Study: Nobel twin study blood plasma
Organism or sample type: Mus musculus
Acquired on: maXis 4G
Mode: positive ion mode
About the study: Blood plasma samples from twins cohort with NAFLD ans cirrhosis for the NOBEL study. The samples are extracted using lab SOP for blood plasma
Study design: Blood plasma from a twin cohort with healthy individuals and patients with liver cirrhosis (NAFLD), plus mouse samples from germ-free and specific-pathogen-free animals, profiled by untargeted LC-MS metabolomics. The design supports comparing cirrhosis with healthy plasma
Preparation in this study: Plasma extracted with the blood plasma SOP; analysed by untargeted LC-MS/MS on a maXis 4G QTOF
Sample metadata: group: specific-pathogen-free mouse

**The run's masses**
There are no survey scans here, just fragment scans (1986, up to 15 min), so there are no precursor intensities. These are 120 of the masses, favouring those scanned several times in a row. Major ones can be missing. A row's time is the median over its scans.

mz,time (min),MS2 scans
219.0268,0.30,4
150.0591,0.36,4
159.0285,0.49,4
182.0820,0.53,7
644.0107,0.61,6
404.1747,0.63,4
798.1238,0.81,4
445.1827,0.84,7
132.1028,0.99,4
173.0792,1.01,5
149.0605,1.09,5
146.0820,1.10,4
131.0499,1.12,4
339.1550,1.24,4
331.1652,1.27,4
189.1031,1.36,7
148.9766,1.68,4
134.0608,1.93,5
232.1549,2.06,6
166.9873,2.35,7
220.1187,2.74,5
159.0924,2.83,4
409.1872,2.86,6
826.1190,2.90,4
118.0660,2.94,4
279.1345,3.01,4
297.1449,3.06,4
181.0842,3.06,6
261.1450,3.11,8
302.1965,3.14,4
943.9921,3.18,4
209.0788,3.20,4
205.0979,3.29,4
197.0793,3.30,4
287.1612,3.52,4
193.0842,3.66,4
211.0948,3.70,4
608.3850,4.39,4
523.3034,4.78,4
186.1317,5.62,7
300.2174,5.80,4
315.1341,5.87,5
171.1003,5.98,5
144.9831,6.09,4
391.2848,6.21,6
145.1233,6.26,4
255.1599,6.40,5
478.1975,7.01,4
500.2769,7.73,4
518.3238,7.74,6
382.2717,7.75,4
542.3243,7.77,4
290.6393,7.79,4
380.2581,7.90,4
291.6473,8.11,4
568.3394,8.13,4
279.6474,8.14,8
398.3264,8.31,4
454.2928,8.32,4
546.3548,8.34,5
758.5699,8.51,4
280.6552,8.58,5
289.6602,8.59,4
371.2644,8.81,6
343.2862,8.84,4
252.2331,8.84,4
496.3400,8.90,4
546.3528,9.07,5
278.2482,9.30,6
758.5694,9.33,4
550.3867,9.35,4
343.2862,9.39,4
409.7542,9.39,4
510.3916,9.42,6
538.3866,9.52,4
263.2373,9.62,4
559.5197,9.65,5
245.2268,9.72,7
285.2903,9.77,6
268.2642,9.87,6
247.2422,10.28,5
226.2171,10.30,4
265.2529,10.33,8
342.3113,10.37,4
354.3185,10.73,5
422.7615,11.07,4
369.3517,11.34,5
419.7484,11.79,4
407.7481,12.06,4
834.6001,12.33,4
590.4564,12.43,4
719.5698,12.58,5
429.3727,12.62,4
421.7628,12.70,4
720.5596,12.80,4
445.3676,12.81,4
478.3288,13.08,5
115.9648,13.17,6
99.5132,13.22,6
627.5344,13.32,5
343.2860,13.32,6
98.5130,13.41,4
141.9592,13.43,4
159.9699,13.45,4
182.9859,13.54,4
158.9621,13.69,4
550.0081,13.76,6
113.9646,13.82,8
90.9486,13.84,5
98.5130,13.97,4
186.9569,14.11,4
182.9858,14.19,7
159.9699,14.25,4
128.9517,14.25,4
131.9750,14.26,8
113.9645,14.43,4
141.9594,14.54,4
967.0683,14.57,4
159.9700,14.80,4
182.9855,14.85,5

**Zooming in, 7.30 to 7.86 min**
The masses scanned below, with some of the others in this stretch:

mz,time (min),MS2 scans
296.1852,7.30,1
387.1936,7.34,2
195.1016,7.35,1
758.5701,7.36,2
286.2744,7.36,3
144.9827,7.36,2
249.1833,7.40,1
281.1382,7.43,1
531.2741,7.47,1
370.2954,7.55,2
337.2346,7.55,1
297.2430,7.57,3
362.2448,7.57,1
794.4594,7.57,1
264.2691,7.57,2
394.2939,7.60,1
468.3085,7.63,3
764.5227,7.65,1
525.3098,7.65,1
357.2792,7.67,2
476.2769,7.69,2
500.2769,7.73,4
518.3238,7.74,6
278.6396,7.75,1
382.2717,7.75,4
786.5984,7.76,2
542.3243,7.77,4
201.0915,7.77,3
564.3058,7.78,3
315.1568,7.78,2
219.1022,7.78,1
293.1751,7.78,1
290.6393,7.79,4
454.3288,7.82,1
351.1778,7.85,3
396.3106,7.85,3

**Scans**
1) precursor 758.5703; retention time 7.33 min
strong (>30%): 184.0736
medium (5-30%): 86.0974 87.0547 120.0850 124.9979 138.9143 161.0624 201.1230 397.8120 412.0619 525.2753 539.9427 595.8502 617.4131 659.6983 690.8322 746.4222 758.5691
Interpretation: PC 34:2, C42H80NO8P, [M+H]+; phosphatidylcholine by its class-specific fragments.
Annotated peaks:
- 86.0974: C5H12N+
- 184.0736: C5H15NO4P+
- 758.5691: C42H81NO8P+ precursor

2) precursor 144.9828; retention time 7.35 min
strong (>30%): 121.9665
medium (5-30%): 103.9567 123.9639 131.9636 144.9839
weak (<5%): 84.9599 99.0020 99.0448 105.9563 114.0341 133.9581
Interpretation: Reads as inorganic or metal-containing ion. Estimated probability 0.80.

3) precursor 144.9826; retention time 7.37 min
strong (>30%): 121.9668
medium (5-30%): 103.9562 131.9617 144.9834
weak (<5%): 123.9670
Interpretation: Reads as inorganic or metal-containing ion. Estimated probability 0.80.

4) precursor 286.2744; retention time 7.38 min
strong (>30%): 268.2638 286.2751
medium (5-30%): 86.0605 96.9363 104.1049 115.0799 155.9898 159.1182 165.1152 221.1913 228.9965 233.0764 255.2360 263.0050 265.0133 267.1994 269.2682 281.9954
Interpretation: Likely formula C17H35NO2 ([M+H]+, ion C17H36NO2+). Estimated probability 0.79.
Chance of each structure for C17H35NO2 [M+H]+:
- 3-dehydro-15-methylhexadecasphinganine, CC(C)CCCCCCCCCCCC(=O)C(N)CO: 15%
- something else: 85%
Annotated peaks:
- 86.0605: C4H8NO+
- 268.2638: C17H34NO+ (loss of H2O)
- 286.2751: C17H36NO2+ precursor

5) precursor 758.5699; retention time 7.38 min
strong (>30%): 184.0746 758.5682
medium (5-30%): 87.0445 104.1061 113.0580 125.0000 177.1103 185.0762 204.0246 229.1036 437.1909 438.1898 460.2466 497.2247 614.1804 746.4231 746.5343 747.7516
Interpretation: phosphatidylcholine; PC 34:2; C42H80NO8P; [M+H]+.
Annotated peaks:
- 87.0445: C4H7O2+
- 125.0000: C2H6O4P+
- 184.0746: C5H15NO4P+
- 229.1036: C18H13+
- 460.2466: C22H39NO7P+
- 758.5682: C42H81NO8P+ precursor

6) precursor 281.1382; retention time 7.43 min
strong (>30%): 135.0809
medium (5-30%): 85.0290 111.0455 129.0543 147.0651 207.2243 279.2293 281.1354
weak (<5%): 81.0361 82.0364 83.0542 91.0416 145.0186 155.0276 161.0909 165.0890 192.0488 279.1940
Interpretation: Ion formula C15H21O5+; adduct and structure open. Estimated probability 0.95.
Annotated peaks:
- 85.0290: C4H5O2+ (loss of C11H16O3)
- 111.0455: C6H7O2+ (loss of C9H14O3)
- 135.0809: C9H11O+ (loss of C6H10O4)
- 147.0651: C6H11O4+ (loss of C9H10O)

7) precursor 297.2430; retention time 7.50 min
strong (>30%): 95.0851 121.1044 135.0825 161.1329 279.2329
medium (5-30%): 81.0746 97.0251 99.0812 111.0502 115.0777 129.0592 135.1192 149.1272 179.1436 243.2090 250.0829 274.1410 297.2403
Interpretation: Ion formula C18H33O3+; adduct and structure open. Some main peaks are unassigned, so the spectrum may be mixed.

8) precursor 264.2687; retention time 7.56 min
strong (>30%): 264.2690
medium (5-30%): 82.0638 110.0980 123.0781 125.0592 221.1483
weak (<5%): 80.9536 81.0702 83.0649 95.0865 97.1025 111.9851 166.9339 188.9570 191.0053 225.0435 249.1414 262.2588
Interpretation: Best ion formula, uncertain: C18H34N+. May be an in-source fragment.

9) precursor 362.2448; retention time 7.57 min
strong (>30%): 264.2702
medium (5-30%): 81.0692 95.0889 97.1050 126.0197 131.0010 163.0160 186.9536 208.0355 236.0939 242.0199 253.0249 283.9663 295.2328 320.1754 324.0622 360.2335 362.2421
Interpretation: A weak lead: SPBP 18:1;O2, C18H38NO5P, [M+H-H2O]+. Estimated probability 0.56.
Annotated peaks:
- 163.0160: C5H8O4P+ (loss of C13H29N)
- 264.2702: C18H34N+ (loss of H3PO4)

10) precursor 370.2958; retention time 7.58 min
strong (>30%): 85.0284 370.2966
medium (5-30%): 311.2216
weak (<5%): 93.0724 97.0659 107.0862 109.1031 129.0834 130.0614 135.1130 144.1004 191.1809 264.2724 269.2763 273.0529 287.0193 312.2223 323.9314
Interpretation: Ion formula C21H40NO4+; adduct and structure open. Estimated probability 0.99.
Annotated peaks:
- 85.0284: C4H5O2+
- 97.0659: C6H9O+
- 107.0862: C8H11+
- 191.1809: C14H23+ (loss of C7H17NO4)
- 370.2966: C21H40NO4+ precursor

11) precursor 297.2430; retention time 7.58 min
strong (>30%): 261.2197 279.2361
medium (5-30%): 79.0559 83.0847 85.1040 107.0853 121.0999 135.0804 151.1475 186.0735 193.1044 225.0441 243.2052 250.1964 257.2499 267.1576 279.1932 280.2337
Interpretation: Best ion formula, uncertain: C18H33O3+. Some main peaks are unassigned, so the spectrum may be mixed.

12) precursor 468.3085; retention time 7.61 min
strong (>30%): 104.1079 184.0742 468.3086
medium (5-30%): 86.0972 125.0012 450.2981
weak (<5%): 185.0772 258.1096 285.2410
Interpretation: [M+H]+ of LPC 14:0, C22H46NO7P (rule-based lipid annotation).
Annotated peaks:
- 86.0972: C5H12N+
- 104.1079: C5H14NO+
- 125.0012: C2H6O4P+
- 184.0742: C5H15NO4P+
- 450.2981: C22H45NO6P+ (loss of H2O)
- 468.3086: C22H47NO7P+ precursor

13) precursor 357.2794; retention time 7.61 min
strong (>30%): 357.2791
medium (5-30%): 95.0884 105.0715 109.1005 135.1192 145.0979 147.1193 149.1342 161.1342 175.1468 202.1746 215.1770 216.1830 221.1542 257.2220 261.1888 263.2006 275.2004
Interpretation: Ion formula C24H37O2+; adduct and structure open.

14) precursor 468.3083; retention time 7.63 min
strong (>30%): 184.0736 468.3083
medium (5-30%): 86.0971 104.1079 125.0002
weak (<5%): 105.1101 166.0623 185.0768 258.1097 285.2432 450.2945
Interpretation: [M+H]+ of LPC 14:0, C22H46NO7P (rule-based lipid annotation).
Annotated peaks:
- 86.0971: C5H12N+
- 104.1079: C5H14NO+
- 125.0002: C2H6O4P+
- 184.0736: C5H15NO4P+
- 285.2432: C17H33O3+ (loss of C5H14NO4P)
- 468.3083: C22H47NO7P+ precursor

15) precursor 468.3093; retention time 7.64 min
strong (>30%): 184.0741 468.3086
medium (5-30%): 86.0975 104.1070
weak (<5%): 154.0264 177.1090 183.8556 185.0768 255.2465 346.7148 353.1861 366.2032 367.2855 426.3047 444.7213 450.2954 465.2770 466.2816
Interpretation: Level 3: LPC 14:0 | C22H46NO7P | [M+H]+.
Annotated peaks:
- 86.0975: C5H12N+
- 104.1070: C5H14NO+
- 154.0264: C3H9NO4P+
- 184.0741: C5H15NO4P+
- 367.2855: C22H39O4+
- 468.3086: C22H47NO7P+ precursor

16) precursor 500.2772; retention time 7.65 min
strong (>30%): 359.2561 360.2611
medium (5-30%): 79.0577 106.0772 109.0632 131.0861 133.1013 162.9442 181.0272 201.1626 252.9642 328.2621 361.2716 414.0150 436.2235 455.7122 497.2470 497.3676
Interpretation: Best ion formula, uncertain: C25H43NO7P+.

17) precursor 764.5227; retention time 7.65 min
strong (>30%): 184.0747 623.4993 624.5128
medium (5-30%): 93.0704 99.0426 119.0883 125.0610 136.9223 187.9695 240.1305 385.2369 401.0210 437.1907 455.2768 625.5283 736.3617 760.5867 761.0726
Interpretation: Best ion formula, uncertain: C43H75NO8P+.

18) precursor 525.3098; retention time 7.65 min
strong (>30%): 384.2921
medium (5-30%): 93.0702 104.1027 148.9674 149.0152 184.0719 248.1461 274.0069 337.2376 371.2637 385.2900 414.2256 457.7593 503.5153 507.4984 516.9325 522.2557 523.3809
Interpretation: Mass differences fit C2H8NO4P to 384.2921. Fragments with one fitting formula: 93.0702 C7H9+.

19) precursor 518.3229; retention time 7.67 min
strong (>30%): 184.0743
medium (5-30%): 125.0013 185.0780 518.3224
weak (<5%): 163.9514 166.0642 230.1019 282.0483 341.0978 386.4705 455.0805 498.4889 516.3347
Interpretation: Likely the lipid LPC 18:3 (C26H48NO7P, [M+H]+). Estimated probability 0.81.
Annotated peaks:
- 125.0013: C2H6O4P+
- 184.0743: C5H15NO4P+
- 518.3224: C26H49NO7P+ precursor

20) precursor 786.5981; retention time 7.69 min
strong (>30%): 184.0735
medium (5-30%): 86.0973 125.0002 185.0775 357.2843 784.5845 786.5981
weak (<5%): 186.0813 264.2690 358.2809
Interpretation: Fragments are those of a phosphatidylcholine. Mass fits PC 36:2, C44H84NO8P, as [M+H]+.
Annotated peaks:
- 86.0973: C5H12N+
- 125.0002: C2H6O4P+
- 184.0735: C5H15NO4P+
- 786.5981: C44H85NO8P+ precursor

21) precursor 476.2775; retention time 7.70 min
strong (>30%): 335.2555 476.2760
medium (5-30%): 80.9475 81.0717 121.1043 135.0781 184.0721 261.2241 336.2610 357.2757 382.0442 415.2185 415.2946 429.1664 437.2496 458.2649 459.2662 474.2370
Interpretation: Formula candidates: C22H42N3O6S+, score 0.11.

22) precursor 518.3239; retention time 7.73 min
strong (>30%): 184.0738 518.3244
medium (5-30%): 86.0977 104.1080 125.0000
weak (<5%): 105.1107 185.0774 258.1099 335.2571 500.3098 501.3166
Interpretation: [M+H]+ of LPC 18:3, C26H48NO7P (rule-based lipid annotation).
Annotated peaks:
- 86.0977: C5H12N+
- 104.1080: C5H14NO+
- 125.0000: C2H6O4P+
- 184.0738: C5H15NO4P+
- 518.3244: C26H49NO7P+ precursor

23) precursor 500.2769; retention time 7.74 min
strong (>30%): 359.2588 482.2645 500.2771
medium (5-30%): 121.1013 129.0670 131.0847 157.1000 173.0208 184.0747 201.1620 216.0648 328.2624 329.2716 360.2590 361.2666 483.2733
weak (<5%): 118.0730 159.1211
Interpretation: Ion formula C25H43NO7P+; adduct and structure open. Estimated probability 0.99. Class: Glycerophospholipids.
Annotated peaks:
- 121.1013: C9H13+
- 184.0747: C5H15NO4P+
- 216.0648: C5H15NO6P+
- 329.2716: C19H37O4+ (loss of C6H6NO3P)
- 359.2588: C23H35O3+ (loss of C2H8NO4P)
- 500.2771: C25H43NO7P+ precursor

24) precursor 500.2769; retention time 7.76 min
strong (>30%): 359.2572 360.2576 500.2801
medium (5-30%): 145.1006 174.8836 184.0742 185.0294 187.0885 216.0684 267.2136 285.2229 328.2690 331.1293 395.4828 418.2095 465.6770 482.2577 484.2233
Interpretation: Best ion formula, uncertain: C25H43NO7P+.

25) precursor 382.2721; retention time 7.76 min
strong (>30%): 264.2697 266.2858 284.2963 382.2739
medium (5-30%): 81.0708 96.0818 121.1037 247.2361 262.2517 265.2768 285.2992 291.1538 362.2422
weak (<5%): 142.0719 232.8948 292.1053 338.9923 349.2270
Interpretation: Best ion formula, uncertain: C18H41NO5P+. A better scan would help confirm this. Some main peaks are unassigned, so the spectrum may be mixed.

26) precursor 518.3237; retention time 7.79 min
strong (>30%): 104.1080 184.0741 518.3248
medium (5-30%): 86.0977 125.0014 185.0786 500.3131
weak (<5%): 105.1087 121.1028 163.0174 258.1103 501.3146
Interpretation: Level 3: LPC 18:3 | C26H48NO7P | [M+H]+.
Annotated peaks:
- 86.0977: C5H12N+
- 104.1080: C5H14NO+
- 125.0014: C2H6O4P+
- 184.0741: C5H15NO4P+
- 518.3248: C26H49NO7P+ precursor

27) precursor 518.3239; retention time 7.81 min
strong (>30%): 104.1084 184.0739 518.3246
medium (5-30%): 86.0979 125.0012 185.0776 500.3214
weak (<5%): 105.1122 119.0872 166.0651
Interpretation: lysophosphatidylcholine; LPC 18:3; C26H48NO7P; [M+H]+.
Annotated peaks:
- 104.1084: C5H14NO+
- 125.0012: C2H6O4P+
- 166.0651: C12H8N+
- 184.0739: C5H15NO4P+
- 518.3246: C26H49NO7P+ precursor

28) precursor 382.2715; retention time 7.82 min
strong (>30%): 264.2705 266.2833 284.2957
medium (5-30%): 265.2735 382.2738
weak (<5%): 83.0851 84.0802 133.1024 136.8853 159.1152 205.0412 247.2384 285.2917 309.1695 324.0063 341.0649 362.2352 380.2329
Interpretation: Best ion formula, uncertain: C18H41NO5P+.

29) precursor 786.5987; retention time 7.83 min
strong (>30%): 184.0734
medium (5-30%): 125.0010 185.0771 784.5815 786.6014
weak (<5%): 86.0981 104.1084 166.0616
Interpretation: [M+H]+ of PC 36:2, C44H84NO8P (rule-based lipid annotation).
Annotated peaks:
- 125.0010: C2H6O4P+
- 184.0734: C5H15NO4P+
- 786.6014: C44H85NO8P+ precursor

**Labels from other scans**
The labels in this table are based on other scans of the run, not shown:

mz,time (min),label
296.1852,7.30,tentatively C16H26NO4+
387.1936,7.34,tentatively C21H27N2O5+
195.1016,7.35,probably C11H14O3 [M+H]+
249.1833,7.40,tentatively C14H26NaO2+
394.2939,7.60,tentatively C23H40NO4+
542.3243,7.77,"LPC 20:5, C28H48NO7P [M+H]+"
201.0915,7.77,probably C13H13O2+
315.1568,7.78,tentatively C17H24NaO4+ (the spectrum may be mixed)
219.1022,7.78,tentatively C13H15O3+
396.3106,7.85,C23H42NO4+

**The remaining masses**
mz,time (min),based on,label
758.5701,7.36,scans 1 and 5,"PC 34:2, C42H80NO8P [M+H]+"
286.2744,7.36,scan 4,probably C17H35NO2 [M+H]+
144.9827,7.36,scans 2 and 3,probably an inorganic or metal-containing ion
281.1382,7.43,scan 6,C15H21O5+
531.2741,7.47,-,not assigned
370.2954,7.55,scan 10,C21H40NO4+
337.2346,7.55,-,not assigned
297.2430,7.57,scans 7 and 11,probably C18H33O3+ (the spectrum may be mixed)
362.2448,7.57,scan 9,"tentatively SPBP 18:1;O2, C18H38NO5P [M+H-H2O]+"
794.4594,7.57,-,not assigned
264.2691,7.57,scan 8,tentatively C18H34N+
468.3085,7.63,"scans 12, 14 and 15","LPC 14:0, C22H46NO7P [M+H]+"
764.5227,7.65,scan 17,tentatively C43H75NO8P+
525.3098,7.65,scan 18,not assigned
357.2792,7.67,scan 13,probably C24H37O2+
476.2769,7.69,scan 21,not assigned
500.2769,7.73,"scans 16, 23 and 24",tentatively C25H43NO7P+
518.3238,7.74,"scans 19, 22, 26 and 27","likely LPC 18:3, C26H48NO7P [M+H]+"
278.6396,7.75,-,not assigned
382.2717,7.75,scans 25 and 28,tentatively C18H41NO5P+ (the spectrum may be mixed)
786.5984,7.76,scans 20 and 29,"PC 36:2, C44H84NO8P [M+H]+"
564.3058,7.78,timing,probably [M+Na]+ of the molecule that gives 542.3243 (LPC 20:5)
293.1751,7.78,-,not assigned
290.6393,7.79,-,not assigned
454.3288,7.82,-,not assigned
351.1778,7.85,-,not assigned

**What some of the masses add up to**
- At 7.77 min, 2 masses probably come from one molecule, LPC 20:5 (C28H48NO7P): 542.3243 [M+H]+ and 564.3058 [M+Na]+.